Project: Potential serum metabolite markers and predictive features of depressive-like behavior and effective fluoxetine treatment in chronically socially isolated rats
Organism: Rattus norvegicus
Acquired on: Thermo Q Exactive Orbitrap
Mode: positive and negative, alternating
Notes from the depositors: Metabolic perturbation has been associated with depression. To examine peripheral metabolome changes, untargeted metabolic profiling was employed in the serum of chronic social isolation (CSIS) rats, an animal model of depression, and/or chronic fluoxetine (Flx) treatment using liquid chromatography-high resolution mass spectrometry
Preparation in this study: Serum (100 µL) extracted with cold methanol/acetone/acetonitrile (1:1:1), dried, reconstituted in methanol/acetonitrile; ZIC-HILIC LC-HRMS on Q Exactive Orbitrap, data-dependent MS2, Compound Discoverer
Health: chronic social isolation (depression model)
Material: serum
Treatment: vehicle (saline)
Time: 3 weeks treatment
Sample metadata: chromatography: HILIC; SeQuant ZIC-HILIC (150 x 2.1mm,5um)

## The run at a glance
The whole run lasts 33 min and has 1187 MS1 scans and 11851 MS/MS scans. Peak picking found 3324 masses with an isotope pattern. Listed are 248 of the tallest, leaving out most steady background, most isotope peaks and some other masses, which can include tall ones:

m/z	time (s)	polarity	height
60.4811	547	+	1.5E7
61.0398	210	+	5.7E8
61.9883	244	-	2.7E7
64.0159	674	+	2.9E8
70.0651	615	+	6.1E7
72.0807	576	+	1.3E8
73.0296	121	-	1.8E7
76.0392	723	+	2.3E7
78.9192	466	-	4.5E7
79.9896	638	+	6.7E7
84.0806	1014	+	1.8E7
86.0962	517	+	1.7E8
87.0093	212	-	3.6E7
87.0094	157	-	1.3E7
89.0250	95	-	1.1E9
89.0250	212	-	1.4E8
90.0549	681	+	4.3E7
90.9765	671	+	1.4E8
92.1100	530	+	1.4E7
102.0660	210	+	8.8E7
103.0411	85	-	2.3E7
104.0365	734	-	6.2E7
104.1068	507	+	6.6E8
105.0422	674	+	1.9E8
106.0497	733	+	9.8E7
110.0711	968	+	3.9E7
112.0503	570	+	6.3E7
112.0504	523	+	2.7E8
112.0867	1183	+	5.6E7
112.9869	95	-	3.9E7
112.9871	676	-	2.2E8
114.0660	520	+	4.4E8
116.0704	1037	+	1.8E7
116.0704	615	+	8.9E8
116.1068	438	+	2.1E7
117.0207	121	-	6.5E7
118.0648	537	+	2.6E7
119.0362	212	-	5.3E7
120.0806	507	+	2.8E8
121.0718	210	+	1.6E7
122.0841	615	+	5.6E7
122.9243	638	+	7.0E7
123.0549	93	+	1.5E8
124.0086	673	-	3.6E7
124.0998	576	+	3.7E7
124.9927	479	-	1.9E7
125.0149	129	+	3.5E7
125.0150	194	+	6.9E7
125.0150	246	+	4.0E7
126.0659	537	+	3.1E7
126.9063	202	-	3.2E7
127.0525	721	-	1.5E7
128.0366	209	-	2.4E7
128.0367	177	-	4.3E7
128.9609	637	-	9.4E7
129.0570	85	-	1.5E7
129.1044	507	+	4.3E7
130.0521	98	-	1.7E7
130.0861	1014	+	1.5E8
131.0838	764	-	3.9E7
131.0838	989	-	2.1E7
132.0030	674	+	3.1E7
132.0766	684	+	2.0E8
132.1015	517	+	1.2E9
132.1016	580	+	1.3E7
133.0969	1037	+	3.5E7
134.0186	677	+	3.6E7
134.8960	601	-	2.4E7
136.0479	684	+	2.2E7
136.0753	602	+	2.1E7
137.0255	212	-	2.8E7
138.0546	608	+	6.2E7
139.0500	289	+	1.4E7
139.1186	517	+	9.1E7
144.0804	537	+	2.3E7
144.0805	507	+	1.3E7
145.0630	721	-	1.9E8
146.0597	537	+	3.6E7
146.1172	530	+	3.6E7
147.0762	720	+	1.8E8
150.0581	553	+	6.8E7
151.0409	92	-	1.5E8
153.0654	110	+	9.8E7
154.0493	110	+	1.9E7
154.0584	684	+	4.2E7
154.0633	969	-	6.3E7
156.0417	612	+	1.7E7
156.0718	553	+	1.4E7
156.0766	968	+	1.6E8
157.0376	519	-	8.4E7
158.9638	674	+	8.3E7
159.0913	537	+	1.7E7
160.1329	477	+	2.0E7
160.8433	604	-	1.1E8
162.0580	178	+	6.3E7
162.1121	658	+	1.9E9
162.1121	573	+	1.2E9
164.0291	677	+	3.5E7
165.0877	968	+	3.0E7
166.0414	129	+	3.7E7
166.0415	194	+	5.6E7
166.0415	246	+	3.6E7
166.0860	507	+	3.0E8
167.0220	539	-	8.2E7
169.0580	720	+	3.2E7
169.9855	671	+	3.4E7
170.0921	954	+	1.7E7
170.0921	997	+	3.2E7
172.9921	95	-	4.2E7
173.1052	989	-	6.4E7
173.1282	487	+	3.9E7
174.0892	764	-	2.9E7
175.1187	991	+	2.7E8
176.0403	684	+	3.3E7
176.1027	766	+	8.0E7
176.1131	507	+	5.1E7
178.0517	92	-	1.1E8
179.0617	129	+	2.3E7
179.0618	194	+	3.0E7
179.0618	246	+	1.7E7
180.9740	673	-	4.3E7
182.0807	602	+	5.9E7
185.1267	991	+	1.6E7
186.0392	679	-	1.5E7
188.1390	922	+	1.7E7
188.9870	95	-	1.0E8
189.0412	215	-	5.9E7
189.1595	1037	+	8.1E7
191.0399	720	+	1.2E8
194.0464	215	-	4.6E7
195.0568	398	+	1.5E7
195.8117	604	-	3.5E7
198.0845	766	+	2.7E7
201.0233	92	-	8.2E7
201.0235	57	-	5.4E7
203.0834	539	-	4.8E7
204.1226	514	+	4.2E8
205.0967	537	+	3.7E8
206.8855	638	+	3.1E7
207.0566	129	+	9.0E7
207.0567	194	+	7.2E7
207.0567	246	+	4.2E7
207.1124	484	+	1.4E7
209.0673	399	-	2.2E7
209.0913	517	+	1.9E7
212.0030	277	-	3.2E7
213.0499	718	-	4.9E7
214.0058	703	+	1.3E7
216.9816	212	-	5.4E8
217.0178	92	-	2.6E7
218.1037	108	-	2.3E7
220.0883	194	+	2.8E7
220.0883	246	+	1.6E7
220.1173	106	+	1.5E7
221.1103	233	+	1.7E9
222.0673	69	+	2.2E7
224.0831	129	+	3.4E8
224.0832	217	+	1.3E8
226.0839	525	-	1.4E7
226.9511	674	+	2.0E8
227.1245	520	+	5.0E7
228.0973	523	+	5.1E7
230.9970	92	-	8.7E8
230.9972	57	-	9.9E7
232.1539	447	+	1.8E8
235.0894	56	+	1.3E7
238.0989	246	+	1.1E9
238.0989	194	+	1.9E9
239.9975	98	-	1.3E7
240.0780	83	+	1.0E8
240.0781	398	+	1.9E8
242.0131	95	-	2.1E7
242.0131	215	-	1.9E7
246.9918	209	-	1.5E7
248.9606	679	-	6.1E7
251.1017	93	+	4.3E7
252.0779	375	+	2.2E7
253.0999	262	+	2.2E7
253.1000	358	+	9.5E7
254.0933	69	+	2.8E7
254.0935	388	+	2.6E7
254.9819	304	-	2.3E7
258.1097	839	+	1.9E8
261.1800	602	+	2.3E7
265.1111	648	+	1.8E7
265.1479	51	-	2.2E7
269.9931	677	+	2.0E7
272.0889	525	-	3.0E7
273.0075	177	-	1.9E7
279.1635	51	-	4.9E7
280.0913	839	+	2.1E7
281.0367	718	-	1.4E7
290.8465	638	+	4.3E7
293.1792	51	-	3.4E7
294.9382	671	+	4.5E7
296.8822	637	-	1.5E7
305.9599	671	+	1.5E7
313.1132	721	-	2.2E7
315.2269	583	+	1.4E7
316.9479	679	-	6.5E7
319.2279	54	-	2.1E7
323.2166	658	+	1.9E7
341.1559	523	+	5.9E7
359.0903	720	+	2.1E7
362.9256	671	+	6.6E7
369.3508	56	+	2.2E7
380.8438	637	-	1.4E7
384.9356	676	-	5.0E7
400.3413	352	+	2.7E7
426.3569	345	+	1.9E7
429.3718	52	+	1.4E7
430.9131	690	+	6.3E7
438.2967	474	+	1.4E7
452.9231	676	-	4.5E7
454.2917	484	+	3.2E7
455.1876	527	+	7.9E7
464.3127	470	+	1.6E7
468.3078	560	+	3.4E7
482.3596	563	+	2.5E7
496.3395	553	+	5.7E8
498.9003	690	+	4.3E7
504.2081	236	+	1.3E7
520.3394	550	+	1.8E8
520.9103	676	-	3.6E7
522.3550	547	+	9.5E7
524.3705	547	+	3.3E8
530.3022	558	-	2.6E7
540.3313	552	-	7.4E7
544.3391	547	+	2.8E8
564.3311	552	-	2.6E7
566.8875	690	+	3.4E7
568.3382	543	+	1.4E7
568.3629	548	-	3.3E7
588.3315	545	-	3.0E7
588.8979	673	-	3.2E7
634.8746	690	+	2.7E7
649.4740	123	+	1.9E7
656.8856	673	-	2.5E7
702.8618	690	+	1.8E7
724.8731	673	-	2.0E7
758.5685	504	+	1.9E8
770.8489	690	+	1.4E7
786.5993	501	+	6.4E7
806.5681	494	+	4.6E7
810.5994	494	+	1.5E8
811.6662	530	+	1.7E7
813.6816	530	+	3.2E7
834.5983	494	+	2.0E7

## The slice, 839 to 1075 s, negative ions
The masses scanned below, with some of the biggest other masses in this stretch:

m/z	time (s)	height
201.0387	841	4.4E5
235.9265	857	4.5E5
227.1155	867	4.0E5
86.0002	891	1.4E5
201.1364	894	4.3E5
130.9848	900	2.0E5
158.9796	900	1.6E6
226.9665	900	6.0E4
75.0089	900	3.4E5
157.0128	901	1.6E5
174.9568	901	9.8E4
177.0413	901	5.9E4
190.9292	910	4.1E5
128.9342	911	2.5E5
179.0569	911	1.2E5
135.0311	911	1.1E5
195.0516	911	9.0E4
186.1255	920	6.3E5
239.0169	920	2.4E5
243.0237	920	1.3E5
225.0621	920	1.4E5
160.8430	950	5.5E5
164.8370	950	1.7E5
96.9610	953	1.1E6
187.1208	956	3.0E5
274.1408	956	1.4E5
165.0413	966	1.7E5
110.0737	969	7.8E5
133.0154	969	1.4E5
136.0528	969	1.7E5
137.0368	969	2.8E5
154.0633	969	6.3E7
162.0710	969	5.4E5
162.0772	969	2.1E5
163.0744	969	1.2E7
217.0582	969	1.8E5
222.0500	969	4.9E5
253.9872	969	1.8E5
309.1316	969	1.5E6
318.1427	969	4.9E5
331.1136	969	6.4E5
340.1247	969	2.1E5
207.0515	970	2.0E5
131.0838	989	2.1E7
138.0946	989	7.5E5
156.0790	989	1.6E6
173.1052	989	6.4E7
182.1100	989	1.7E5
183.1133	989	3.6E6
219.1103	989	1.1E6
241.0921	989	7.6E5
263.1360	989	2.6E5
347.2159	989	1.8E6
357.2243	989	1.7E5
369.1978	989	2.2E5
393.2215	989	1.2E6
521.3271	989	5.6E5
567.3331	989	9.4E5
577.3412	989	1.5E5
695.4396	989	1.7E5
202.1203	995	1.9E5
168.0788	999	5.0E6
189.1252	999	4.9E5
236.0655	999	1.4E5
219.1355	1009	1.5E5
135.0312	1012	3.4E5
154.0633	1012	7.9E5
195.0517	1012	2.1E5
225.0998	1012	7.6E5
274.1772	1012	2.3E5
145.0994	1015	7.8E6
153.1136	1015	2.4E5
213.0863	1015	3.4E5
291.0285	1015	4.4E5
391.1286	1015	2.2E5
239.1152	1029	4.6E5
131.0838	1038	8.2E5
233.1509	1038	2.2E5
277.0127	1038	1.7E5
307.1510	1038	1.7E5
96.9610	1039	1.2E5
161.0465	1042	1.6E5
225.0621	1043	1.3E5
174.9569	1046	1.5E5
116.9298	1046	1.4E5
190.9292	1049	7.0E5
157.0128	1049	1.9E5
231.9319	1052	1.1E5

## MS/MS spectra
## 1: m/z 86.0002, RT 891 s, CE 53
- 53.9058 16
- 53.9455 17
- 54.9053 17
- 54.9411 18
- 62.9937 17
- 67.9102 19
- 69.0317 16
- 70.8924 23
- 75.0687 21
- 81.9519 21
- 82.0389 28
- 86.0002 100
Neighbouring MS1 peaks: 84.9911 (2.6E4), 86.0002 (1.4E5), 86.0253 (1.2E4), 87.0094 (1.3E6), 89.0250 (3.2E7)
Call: Reads as inorganic or metal-containing ion.

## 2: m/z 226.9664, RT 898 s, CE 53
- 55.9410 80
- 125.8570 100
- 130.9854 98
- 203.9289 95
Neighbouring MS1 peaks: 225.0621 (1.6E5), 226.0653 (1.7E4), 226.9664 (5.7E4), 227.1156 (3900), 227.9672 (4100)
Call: Reads as inorganic or metal-containing ion.

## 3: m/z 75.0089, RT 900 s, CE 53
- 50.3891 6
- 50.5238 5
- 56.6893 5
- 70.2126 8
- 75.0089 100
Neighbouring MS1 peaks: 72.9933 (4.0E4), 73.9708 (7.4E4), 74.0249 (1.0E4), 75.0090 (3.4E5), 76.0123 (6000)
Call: Composition C2H3O3-; not identified further. This scan alone may not settle the call.

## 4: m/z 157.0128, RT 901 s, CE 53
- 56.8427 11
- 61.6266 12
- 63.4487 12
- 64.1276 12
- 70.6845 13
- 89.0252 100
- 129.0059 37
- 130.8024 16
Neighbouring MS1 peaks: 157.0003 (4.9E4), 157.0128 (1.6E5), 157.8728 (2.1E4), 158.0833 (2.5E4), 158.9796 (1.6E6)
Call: Tentative composition C5H2N4NaO-. Another ion of the same compound would help confirm this. Much of the strong signal is not assigned to this ion.

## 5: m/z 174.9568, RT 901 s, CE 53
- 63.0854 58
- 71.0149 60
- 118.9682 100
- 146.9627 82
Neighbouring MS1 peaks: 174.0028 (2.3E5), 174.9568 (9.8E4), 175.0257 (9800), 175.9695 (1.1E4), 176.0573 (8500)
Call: Reads as inorganic or metal-containing ion. This scan alone may not settle the call.

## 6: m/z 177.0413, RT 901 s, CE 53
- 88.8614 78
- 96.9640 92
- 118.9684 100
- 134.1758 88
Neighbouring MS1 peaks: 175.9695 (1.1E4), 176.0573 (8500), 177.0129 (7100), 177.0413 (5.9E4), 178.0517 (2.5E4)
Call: Tentative composition C7H5N4O2-. Another ion of the same compound would help confirm this. Much of the strong signal is not assigned to this ion.

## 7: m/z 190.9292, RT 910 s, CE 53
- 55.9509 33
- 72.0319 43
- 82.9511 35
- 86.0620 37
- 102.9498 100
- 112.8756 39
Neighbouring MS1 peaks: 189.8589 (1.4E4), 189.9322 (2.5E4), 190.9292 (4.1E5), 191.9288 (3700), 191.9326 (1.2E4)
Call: Reads as inorganic or metal-containing ion.

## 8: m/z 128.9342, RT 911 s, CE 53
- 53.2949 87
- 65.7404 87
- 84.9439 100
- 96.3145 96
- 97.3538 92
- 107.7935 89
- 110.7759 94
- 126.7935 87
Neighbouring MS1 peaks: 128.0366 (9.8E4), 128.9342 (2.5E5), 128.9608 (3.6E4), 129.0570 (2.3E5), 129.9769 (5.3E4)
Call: Reads as inorganic or metal-containing ion. This scan alone may not settle the call. The spectrum may be mixed.

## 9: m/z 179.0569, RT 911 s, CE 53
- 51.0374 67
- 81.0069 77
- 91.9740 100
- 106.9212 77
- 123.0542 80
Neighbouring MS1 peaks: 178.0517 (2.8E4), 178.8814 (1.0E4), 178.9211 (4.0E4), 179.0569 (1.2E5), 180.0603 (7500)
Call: Tentative composition C7H7N4O2-. Much of the strong signal is not assigned to this ion.

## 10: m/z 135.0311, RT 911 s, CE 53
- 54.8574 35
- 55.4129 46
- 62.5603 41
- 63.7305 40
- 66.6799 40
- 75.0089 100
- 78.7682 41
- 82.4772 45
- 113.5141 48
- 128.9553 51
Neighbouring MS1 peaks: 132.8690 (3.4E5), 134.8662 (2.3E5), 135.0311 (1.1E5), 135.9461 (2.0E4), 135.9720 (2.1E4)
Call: Tentative composition C5H3N4O-. This scan alone may not settle the call. The spectrum may be mixed.

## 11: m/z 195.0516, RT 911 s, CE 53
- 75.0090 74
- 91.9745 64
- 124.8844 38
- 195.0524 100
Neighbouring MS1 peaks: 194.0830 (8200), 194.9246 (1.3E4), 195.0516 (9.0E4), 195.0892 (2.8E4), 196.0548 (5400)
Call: Tentative composition C7H7N4O3-. This scan alone may not settle the call.

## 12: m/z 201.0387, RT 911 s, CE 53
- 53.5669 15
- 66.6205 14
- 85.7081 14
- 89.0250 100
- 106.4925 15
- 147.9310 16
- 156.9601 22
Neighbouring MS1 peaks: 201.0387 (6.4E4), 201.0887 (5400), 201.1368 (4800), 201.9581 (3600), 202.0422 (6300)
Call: Tentative composition C7H6N4NaO2-. Another ion of the same compound would help confirm this.

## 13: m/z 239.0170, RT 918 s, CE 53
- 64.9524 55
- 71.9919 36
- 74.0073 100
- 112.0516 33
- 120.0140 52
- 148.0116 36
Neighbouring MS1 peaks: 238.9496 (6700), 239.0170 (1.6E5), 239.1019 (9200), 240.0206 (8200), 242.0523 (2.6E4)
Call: [M-H]- of C6H12N2O4S2, probably Cystine, NC(CSSCC(N)C(=O)O)C(=O)O. Likely class: Carboxylic acids and derivatives.
Peaks: 64.9524: HS2-; 71.9919: C2H2NS-; 74.0073: C2H4NS-
Candidates for C6H12N2O4S2 [M-H]-, with the chance of each: 0.90 Cystine, NC(CSSCC(N)C(=O)O)C(=O)O; 0.10 something else

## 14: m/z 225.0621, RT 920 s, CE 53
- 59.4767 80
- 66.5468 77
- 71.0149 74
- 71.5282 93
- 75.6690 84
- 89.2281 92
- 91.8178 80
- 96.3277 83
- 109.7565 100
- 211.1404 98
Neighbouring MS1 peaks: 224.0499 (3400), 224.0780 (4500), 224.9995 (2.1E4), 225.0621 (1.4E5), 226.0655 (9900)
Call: Tentative composition C8H9N4O4-. Another ion of the same compound would help confirm this. Much of the strong signal is not assigned to this ion.

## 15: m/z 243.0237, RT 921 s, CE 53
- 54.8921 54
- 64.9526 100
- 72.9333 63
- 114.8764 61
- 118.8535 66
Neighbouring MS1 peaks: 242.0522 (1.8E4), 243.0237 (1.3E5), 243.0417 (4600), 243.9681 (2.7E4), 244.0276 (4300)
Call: Reads as inorganic or metal-containing ion.

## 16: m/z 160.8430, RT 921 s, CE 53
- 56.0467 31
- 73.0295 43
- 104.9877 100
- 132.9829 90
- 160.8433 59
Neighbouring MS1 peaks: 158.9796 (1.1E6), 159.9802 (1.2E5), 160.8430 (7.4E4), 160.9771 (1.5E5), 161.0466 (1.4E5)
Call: Reads as inorganic or metal-containing ion. The spectrum may be mixed.

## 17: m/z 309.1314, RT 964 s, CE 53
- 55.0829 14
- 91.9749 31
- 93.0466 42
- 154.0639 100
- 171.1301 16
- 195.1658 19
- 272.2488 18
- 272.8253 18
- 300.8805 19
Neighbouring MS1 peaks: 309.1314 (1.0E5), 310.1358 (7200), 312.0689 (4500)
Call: Composition C12H17N6O4-; not identified further. Likely class: Carboxylic acids and derivatives. Another ion of the same compound would help confirm this.
Peaks: 93.0466: C5H5N2-; 154.0639: C8H10O3-•

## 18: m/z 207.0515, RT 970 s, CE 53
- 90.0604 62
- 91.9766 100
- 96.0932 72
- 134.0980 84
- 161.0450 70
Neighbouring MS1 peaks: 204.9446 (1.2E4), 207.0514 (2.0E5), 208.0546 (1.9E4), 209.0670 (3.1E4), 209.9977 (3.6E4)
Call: Tentative composition C8H15O2S2-.

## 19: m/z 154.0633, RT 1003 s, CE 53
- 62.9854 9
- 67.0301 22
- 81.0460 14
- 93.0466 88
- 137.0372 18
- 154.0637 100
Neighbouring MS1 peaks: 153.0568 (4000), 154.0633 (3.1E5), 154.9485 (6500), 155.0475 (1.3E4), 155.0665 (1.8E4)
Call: Composition C6H8N3O2-; not identified further. Likely class: Carboxylic acids and derivatives.
Peaks: 67.0301: C3H3N2- (C3H5NO2 lost); 81.0460: C4H5N2- (C2H3NO2 lost); 93.0466: C5H5N2- (CH3NO2 lost); 154.0637: precursor

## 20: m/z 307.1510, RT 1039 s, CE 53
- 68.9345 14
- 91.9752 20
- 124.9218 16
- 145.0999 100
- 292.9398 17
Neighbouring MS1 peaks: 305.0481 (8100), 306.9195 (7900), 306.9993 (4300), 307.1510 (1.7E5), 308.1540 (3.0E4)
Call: Tentative composition C12H23N2O7-. This scan alone may not settle the call. Much of the strong signal is not assigned to this ion.

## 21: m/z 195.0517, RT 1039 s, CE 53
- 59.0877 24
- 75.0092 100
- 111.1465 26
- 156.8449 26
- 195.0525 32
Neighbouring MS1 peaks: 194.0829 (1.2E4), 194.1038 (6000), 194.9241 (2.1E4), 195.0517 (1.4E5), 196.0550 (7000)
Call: Tentative composition C7H7N4O3-.
Peaks: 75.0092: C2H3O3-; 195.0525: precursor

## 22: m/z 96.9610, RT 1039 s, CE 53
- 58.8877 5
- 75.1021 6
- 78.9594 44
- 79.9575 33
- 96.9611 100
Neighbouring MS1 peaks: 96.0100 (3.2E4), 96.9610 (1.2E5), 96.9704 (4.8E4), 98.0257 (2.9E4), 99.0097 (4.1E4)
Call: Reads as inorganic or metal-containing ion.

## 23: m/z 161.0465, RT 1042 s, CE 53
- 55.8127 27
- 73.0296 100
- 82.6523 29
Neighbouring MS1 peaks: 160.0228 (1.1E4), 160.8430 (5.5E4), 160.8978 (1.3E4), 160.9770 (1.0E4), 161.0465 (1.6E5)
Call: Tentative composition C7H5N4O-. Another ion of the same compound would help confirm this.

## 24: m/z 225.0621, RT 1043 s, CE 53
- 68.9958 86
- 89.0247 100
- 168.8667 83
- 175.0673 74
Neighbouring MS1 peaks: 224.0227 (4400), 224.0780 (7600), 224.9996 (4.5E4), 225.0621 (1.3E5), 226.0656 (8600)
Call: Tentative composition C8H9N4O4-. Another ion of the same compound would help confirm this. Much of the strong signal is not assigned to this ion.

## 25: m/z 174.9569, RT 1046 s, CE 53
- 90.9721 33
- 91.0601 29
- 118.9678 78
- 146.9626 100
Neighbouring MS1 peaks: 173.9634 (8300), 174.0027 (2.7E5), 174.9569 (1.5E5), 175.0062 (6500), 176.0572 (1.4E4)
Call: Probably not a sample metabolite as such: calcium adduct ion, CaC3H3O6-.

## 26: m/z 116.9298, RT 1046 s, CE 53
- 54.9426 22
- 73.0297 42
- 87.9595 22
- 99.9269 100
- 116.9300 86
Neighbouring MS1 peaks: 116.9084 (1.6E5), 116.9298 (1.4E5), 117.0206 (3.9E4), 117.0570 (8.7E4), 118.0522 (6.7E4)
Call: Reads as inorganic or metal-containing ion. The spectrum may be mixed.

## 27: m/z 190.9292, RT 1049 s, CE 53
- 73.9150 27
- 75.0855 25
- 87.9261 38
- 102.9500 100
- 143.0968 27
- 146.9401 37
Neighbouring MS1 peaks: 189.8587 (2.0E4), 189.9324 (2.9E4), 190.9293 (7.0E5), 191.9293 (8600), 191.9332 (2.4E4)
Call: Reads as inorganic or metal-containing ion. This scan alone may not settle the call.

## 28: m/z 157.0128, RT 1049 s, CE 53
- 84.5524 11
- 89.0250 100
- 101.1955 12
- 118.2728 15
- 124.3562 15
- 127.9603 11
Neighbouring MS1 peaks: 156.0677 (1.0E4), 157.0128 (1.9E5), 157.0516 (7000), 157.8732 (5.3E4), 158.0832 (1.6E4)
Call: Tentative composition C5H2N4NaO-. Another ion of the same compound would help confirm this. Much of the strong signal is not assigned to this ion.

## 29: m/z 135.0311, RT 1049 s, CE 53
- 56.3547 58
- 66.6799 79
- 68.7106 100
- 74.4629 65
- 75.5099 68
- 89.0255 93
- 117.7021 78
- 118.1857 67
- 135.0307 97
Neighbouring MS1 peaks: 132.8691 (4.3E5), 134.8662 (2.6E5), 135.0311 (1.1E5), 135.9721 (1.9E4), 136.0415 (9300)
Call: Tentative composition C5H3N4O-. This scan alone may not settle the call. The spectrum may be mixed.

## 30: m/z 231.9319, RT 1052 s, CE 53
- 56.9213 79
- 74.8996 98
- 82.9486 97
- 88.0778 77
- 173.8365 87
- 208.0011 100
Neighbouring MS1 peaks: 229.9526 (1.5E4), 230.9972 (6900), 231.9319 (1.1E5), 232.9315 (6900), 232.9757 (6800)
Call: Reads as inorganic or metal-containing ion.

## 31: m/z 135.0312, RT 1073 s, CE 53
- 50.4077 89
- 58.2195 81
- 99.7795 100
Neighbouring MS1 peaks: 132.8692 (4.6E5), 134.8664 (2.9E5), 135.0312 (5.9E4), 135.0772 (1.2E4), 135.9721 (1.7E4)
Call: Tentative composition C5H3N4O-. This scan alone may not settle the call. The spectrum may be mixed.

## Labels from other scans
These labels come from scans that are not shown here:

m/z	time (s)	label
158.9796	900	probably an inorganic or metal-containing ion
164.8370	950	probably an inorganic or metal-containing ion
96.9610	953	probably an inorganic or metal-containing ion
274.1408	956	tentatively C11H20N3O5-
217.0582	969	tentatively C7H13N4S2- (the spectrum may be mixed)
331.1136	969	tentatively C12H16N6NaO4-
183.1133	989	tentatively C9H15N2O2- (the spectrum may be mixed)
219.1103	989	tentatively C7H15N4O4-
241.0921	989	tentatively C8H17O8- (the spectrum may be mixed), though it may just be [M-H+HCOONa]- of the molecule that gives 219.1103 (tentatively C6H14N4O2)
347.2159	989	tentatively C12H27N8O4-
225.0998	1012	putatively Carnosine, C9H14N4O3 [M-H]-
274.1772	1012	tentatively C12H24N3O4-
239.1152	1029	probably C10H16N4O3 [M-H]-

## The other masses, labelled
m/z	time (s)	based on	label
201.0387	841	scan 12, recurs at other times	tentatively C7H6N4NaO2- (perhaps background, or a peak's tail)
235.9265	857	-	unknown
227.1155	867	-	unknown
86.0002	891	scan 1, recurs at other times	probably an inorganic or metal-containing ion (perhaps background, or a peak's tail)
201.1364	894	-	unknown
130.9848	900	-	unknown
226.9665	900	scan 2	probably an inorganic or metal-containing ion
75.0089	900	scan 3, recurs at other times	probably C2H3O3- (perhaps background, or a peak's tail)
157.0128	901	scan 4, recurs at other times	tentatively C5H2N4NaO- (the spectrum may be mixed) (perhaps background, or a peak's tail)
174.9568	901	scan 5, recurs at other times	probably an inorganic or metal-containing ion (perhaps background, or a peak's tail)
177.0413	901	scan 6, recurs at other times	tentatively C7H5N4O2- (the spectrum may be mixed) (perhaps background, or a peak's tail)
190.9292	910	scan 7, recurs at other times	probably an inorganic or metal-containing ion (perhaps background, or a peak's tail)
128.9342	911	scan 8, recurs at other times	probably an inorganic or metal-containing ion (perhaps background, or a peak's tail)
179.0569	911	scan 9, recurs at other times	tentatively C7H7N4O2- (the spectrum may be mixed) (perhaps background, or a peak's tail)
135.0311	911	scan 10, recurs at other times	tentatively C5H3N4O- (the spectrum may be mixed) (perhaps background, or a peak's tail)
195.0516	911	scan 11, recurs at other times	tentatively C7H7N4O3- (perhaps background, or a peak's tail)
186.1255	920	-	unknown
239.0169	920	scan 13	likely Cystine, C6H12N2O4S2 [M-H]-
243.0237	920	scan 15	probably an inorganic or metal-containing ion
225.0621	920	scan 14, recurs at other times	tentatively C8H9N4O4- (the spectrum may be mixed) (perhaps background, or a peak's tail)
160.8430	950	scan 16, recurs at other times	probably an inorganic or metal-containing ion (perhaps background, or a peak's tail)
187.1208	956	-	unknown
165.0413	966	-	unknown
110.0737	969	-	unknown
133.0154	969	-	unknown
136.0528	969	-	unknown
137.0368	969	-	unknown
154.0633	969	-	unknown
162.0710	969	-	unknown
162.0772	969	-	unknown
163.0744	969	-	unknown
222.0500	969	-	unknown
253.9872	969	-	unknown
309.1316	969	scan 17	probably C12H17N6O4-
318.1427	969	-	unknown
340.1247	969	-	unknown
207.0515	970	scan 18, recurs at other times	tentatively C8H15O2S2- (perhaps background, or a peak's tail)
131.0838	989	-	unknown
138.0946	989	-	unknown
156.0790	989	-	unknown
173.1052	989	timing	probably [M-H]- of the molecule that gives 219.1103 (tentatively C6H14N4O2)
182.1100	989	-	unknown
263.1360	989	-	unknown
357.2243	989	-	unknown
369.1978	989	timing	probably [M+Na-2H]- of the molecule that gives 347.2159 (tentatively C12H28N8O4)
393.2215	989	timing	probably [M+HCOO]- of the molecule that gives 347.2159 (tentatively C12H28N8O4)
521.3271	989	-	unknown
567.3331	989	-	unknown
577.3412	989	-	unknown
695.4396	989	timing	probably [2M-H]- of the molecule that gives 347.2159 (tentatively C12H28N8O4)
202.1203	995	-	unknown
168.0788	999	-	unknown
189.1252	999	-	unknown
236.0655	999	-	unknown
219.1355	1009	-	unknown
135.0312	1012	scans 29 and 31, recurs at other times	tentatively C5H3N4O- (the spectrum may be mixed) (perhaps background, or a peak's tail)
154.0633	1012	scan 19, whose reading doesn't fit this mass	unknown
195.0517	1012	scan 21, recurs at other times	tentatively C7H7N4O3- (perhaps background, or a peak's tail)
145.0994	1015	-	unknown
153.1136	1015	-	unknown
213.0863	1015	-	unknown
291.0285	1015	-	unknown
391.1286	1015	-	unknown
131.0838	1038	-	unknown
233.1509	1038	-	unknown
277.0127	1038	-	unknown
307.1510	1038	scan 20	tentatively C12H23N2O7- (the spectrum may be mixed)
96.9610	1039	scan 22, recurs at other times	probably an inorganic or metal-containing ion (perhaps background, or a peak's tail)
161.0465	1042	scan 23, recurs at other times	tentatively C7H5N4O- (perhaps background, or a peak's tail)
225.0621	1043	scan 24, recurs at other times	tentatively C8H9N4O4- (the spectrum may be mixed) (perhaps background, or a peak's tail)
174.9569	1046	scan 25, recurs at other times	probably a calcium adduct ion (perhaps background, or a peak's tail)
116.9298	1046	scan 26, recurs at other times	probably an inorganic or metal-containing ion (perhaps background, or a peak's tail)
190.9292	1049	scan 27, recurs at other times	probably an inorganic or metal-containing ion (perhaps background, or a peak's tail)
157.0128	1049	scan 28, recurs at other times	tentatively C5H2N4NaO- (the spectrum may be mixed) (perhaps background, or a peak's tail)
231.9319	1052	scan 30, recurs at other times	probably an inorganic or metal-containing ion (perhaps background, or a peak's tail)

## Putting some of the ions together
- At 989 s, 4 masses probably come from one molecule, C12H28N8O4: 347.2159 [M-H]-, 393.2215 [M+HCOO]-, 369.1978 [M+Na-2H]- and 695.4396 [2M-H]-.
- At 989 s, 2 masses probably come from one molecule, C6H14N4O2: 219.1103 [M+HCOO]- and 173.1052 [M-H]-.